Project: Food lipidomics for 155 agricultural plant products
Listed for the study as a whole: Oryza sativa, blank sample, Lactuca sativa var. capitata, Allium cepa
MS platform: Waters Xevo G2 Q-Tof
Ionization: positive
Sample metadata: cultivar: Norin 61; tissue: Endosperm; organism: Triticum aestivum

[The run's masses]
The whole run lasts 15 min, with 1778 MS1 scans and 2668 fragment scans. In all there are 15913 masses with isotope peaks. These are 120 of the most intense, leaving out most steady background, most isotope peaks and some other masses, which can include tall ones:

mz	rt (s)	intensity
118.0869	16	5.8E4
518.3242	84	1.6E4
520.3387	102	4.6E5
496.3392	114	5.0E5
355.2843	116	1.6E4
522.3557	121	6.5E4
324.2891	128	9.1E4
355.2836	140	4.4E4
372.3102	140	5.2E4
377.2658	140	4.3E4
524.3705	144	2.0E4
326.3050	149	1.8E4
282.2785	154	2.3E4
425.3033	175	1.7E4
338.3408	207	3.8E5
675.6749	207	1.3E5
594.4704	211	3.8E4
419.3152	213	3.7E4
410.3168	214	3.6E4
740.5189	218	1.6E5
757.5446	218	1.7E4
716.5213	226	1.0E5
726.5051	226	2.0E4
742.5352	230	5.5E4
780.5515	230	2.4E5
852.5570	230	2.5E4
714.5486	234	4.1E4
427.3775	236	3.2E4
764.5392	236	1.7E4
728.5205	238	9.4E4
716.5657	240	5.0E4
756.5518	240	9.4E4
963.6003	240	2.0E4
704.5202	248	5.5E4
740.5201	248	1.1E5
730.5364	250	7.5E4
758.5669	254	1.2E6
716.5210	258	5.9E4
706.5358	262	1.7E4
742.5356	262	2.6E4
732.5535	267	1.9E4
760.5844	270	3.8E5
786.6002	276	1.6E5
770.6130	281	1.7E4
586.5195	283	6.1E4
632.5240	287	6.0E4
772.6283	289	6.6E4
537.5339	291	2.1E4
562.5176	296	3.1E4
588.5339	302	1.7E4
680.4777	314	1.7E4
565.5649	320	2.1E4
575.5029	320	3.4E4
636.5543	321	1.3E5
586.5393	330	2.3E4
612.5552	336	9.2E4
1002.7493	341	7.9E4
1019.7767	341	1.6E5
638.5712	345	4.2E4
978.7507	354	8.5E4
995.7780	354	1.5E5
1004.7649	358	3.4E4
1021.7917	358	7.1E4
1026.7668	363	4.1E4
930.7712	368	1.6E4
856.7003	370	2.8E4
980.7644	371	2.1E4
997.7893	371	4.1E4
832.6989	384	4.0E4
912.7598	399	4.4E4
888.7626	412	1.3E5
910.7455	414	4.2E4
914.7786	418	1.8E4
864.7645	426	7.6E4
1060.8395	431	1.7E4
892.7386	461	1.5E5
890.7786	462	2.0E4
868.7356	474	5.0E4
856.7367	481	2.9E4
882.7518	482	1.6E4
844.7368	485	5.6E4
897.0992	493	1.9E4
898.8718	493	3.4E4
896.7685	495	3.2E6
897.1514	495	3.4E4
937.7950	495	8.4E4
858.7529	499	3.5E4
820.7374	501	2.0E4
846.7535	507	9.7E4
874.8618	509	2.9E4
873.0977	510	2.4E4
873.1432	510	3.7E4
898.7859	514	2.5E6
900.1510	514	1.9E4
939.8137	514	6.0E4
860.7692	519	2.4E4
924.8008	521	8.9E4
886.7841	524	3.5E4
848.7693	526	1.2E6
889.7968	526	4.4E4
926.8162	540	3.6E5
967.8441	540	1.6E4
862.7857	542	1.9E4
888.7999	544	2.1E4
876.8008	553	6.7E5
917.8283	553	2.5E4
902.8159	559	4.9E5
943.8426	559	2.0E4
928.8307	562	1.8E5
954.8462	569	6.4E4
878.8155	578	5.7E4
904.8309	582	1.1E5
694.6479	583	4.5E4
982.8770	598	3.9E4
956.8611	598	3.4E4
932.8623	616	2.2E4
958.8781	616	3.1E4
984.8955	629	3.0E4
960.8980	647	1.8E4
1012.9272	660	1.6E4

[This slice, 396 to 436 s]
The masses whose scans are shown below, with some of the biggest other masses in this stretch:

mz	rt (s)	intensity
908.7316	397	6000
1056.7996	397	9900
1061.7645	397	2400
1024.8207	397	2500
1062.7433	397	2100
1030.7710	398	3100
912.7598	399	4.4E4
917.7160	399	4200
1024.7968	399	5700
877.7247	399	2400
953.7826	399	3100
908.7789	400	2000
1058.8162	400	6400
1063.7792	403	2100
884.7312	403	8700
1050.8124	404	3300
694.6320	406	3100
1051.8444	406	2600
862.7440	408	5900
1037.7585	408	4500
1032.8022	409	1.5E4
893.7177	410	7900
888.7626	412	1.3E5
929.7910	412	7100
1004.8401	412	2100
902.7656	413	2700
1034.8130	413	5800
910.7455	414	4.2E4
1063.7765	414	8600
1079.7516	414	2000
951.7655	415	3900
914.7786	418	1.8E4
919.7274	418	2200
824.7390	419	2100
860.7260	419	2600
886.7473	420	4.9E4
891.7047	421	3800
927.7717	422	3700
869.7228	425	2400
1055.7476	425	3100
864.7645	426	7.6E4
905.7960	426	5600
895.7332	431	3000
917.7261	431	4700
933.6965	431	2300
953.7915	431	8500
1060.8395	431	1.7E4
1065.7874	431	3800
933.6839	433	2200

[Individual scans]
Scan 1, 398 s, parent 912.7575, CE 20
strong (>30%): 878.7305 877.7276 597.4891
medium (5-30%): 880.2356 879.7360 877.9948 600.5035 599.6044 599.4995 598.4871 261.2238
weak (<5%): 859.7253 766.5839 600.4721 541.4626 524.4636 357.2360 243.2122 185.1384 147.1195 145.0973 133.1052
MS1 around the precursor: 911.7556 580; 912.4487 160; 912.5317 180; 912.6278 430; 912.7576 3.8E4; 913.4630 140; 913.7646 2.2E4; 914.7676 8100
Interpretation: Peaks explained: 877.7276 C57H97O6+, 599.4995 C39H67O4+, 598.4871 C38H64NO4+, 597.4891 C39H65O4+, 243.2122 C18H27+. The ion is C57H102NO7+. Confidence 0.99. Likely class: Glycerolipids.

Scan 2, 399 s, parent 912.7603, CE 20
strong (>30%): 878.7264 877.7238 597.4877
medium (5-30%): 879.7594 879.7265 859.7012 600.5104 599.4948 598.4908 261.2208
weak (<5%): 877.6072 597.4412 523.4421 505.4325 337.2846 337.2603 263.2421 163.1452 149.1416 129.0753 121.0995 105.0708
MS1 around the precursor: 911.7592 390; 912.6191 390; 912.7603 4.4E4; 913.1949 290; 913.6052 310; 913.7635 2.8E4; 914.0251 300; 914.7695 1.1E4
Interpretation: The ion is C57H102NO7+. Confidence 0.99. Likely class: Glycerolipids.

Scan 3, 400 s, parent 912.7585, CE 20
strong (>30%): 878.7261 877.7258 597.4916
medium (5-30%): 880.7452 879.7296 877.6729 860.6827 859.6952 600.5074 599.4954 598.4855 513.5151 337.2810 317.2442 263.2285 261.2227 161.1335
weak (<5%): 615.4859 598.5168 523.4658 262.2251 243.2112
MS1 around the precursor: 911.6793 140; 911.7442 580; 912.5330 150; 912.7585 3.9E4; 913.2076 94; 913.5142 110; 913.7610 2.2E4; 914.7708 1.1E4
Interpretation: Peaks explained: 878.7261 C56H96NO6+, 877.7258 C57H97O6+, 597.4916 C39H65O4+. The ion is C57H102NO7+. Confidence 0.99.

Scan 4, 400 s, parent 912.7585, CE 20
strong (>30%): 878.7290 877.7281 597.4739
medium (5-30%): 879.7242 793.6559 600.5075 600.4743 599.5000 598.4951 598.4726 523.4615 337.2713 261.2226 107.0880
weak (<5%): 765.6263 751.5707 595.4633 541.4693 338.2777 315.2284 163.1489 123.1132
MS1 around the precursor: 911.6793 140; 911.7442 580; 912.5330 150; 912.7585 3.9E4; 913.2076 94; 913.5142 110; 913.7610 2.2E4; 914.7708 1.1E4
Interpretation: The ion is C57H102NO7+. Confidence 0.99. Likely class: Glycerolipids.

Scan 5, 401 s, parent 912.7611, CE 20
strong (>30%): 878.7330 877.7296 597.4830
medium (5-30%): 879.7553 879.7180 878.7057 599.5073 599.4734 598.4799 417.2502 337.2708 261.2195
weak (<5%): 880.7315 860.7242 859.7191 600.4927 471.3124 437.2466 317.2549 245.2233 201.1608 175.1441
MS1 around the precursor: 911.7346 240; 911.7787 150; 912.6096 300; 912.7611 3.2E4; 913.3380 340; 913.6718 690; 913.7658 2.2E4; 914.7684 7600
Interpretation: Peaks explained: 877.7296 C57H97O6+, 859.7191 C57H95O5+. Level 3: C57H98O7 | [M+NH4]+ | TG 54:6;O or isomer. Class: triacylglycerol.

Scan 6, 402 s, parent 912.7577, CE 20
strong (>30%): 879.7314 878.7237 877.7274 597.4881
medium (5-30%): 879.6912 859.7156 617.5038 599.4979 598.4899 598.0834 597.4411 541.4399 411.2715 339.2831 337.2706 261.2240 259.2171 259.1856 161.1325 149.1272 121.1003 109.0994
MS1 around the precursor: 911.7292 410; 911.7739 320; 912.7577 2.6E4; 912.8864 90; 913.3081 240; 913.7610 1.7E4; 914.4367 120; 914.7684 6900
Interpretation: The ion is C57H102NO7+. Confidence 0.99. Likely class: Glycerolipids.

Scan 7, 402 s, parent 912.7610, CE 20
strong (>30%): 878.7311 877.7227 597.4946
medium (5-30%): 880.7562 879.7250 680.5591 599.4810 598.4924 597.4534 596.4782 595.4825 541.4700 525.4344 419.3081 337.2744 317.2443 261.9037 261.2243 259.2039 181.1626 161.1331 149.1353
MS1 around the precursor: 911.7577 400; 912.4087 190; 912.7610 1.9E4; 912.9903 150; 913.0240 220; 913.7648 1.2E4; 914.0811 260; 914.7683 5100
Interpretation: Assigned product ions: 877.7227 C57H97O6+, 337.2744 C21H37O3+. The ion is C57H102NO7+. Confidence 0.99. Likely class: Glycerolipids.

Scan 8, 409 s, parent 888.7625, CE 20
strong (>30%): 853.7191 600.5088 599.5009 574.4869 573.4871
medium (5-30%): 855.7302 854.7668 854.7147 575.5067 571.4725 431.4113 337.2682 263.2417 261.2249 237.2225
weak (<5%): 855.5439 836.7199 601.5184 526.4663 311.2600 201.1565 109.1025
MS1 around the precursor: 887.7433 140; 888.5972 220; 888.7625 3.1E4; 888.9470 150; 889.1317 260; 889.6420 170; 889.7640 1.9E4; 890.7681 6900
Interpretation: Assigned product ions: 599.5009 C39H67O4+, 574.4869 C36H64NO4+, 573.4871 C37H65O4+. The ion is C55H102NO7+. Confidence 0.98. Likely class: Glycerolipids.

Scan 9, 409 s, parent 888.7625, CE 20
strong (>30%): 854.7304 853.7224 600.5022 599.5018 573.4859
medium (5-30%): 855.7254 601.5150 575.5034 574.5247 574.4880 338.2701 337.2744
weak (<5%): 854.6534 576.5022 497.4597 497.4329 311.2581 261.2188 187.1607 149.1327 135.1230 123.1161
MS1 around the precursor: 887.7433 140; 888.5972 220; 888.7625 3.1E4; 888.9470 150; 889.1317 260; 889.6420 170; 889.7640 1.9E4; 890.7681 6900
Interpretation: The ion is C55H102NO7+. Confidence 0.98. Likely class: Glycerolipids.

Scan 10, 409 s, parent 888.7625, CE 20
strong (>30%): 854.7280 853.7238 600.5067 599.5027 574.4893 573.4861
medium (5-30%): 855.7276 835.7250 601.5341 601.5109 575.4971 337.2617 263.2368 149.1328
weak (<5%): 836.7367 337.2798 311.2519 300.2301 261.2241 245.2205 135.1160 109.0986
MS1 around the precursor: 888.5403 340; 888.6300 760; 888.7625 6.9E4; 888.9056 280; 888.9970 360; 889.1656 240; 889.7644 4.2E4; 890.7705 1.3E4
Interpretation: The ion is C55H102NO7+. Confidence 0.98. Likely class: Glycerolipids.

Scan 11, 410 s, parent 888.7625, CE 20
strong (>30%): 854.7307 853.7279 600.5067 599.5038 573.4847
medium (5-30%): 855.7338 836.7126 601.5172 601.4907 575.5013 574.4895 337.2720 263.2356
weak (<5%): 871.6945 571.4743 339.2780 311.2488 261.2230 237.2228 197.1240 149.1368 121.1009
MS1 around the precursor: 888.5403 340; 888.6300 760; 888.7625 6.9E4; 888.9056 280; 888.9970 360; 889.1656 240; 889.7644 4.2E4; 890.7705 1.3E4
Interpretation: Assigned ions: 599.5038 C39H67O4+, 573.4847 C37H65O4+. Ion C55H102NO7+, likely [M+NH4]+ of C55H98O7; structure open. Confidence 0.93.

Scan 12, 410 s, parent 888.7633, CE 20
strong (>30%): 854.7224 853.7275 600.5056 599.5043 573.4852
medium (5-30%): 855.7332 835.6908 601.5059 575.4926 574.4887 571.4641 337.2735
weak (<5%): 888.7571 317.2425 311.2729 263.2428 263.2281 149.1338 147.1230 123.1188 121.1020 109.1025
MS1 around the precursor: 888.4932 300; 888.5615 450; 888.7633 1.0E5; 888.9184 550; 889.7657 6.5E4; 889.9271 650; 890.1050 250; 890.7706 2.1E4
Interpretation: The ion is C55H102NO7+. Confidence 0.98.

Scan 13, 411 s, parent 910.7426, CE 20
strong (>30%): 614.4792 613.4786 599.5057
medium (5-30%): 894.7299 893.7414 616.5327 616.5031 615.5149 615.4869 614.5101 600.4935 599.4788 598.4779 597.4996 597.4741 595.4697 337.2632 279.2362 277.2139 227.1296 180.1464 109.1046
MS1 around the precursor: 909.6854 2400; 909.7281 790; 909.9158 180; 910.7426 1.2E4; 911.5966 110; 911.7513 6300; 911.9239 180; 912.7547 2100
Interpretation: The ion is C55H101NNaO7+. This ion alone may not settle the call. Confidence 0.93.

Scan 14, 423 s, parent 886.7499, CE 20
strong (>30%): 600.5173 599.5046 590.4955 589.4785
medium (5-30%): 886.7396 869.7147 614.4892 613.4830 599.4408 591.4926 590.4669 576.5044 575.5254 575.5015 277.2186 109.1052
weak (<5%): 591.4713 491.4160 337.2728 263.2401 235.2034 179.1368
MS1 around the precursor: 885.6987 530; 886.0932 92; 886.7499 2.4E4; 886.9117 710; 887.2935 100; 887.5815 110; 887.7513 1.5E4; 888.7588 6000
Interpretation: The ion is C55H100NO7+. Confidence 0.96. Likely class: Glycerolipids. This scan alone may not settle the call.

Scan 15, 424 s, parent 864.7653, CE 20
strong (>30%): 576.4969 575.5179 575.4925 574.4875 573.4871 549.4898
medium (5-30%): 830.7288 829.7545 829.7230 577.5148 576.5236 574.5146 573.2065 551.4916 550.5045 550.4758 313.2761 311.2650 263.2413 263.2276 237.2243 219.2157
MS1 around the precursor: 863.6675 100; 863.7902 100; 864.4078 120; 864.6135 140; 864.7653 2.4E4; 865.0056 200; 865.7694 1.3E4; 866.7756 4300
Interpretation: Ion formula probably C53H102NO7+. This scan alone may not settle the call. Confidence 0.75.

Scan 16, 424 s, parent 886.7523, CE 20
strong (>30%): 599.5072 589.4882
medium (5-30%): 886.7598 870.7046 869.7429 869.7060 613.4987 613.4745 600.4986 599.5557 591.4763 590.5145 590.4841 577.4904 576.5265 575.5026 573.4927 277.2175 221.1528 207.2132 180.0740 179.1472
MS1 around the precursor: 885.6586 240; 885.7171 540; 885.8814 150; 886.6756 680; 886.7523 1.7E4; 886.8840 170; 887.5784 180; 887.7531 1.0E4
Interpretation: The ion is C55H100NO7+. Confidence 0.97. Likely class: Glycerolipids. This scan alone may not settle the call.

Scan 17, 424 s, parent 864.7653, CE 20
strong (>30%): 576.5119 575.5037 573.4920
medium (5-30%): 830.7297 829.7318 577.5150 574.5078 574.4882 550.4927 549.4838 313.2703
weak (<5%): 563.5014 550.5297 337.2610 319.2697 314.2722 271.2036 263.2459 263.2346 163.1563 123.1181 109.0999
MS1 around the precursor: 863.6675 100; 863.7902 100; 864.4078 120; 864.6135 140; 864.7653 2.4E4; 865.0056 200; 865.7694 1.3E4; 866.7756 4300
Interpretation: Losses from the precursor: H2O + NH3 to 829.7318. Ion formula probably C53H102NO7+.

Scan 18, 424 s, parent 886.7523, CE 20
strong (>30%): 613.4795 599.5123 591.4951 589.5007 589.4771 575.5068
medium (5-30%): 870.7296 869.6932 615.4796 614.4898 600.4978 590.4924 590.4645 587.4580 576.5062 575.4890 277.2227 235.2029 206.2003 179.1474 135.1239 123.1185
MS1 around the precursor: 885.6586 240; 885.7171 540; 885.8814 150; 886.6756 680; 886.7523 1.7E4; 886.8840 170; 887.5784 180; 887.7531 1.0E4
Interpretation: Ion formula probably C55H100NO7+. Confidence 0.56.

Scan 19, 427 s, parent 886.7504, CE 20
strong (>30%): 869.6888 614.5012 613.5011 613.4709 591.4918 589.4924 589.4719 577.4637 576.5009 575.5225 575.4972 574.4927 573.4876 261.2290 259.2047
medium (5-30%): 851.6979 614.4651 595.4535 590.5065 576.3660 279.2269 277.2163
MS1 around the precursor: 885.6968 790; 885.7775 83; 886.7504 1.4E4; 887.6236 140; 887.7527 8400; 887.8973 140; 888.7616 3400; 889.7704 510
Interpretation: The ion is C55H100NO7+. Confidence 0.97. Likely class: Glycerolipids. This scan alone may not settle the call.

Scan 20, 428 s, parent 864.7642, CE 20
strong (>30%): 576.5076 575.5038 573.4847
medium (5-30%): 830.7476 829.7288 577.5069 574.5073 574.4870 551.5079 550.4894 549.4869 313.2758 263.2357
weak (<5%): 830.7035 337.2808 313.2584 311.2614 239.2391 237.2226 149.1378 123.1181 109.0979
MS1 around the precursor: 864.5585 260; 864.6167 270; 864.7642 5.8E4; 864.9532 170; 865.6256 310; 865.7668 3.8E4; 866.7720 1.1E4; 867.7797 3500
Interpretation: Losses from the precursor: H2O + NH3 to 829.7288. Ion formula probably C53H102NO7+.

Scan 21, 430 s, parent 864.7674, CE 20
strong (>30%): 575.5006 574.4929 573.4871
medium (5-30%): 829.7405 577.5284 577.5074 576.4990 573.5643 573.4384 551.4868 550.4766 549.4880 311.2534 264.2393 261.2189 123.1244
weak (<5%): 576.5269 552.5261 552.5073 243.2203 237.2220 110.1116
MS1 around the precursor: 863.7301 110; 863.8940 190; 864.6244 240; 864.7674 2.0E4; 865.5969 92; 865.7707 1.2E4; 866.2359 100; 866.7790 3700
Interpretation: Ion formula probably C53H102NO7+. This scan alone may not settle the call. Confidence 0.75.

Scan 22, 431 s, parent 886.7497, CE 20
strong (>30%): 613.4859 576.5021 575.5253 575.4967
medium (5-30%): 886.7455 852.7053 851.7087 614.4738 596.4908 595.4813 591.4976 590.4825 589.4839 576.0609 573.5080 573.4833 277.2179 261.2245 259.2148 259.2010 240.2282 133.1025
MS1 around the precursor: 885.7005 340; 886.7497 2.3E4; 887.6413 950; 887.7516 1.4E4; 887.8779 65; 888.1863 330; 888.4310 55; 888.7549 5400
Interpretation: The ion is C53H101NNaO7+. This ion alone may not settle the call. Confidence 0.93.

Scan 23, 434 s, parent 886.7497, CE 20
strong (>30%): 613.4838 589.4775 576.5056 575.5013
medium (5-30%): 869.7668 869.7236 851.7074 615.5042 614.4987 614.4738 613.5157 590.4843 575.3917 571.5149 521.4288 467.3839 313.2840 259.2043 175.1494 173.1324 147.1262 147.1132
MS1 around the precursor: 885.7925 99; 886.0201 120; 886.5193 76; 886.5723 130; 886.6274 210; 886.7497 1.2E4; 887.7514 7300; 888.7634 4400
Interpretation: Assigned ions: 851.7074 C55H95O6+, 613.4838 C39H65O5+, 575.5013 C37H67O4+. Ion formula probably C55H100NO7+.

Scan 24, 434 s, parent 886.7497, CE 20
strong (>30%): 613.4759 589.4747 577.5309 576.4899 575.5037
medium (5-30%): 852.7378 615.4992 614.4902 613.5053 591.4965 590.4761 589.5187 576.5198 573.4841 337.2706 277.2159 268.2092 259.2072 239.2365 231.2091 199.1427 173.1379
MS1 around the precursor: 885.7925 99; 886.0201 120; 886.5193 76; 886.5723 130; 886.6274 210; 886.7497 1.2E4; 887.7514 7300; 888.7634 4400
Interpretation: Ion formula probably C55H100NO7+. Confidence 0.61.

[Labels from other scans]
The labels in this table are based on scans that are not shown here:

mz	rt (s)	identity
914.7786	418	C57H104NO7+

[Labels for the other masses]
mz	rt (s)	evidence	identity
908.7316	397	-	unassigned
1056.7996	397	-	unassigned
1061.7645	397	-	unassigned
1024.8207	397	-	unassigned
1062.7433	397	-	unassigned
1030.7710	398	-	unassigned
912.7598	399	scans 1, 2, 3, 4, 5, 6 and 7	tentatively TG 54:6;O or an isomer, C57H98O7 [M+NH4]+
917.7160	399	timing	probably [M+Na]+ of the molecule that gives 912.7598 (tentatively TG 54:6;O or an isomer)
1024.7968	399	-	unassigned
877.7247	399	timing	probably [M+H-H2O]+ of the molecule that gives 912.7598 (tentatively TG 54:6;O or an isomer)
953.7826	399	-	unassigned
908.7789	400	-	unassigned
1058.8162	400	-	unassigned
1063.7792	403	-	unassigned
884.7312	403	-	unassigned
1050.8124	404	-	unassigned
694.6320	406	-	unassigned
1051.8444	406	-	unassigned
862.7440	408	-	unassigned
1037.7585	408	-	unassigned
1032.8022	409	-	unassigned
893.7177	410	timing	probably [M+Na]+ of the molecule that gives 888.7626 (C55H98O7)
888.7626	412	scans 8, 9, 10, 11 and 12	probably C55H98O7 [M+NH4]+
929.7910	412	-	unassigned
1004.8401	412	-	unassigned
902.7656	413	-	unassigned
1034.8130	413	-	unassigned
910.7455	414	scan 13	probably C55H101NNaO7+
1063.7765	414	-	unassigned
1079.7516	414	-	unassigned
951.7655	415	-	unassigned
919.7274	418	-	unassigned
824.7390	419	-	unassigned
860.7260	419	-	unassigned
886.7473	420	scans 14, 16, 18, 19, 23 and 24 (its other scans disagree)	probably C55H100NO7+
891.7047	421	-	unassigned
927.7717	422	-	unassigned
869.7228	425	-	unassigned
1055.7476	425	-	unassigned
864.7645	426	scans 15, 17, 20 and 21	tentatively C53H102NO7+
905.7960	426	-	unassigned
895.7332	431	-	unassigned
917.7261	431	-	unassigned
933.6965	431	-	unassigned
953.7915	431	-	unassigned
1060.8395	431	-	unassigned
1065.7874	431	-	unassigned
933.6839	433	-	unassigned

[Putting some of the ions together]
- At 399 s, 3 masses probably come from one molecule, tentatively TG 54:6;O or an isomer (C57H98O7): 912.7598 [M+NH4]+, 917.7160 [M+Na]+ and 877.7247 [M+H-H2O]+.
- At 412 s, 2 masses probably come from one molecule, C55H98O7: 888.7626 [M+NH4]+ and 893.7177 [M+Na]+.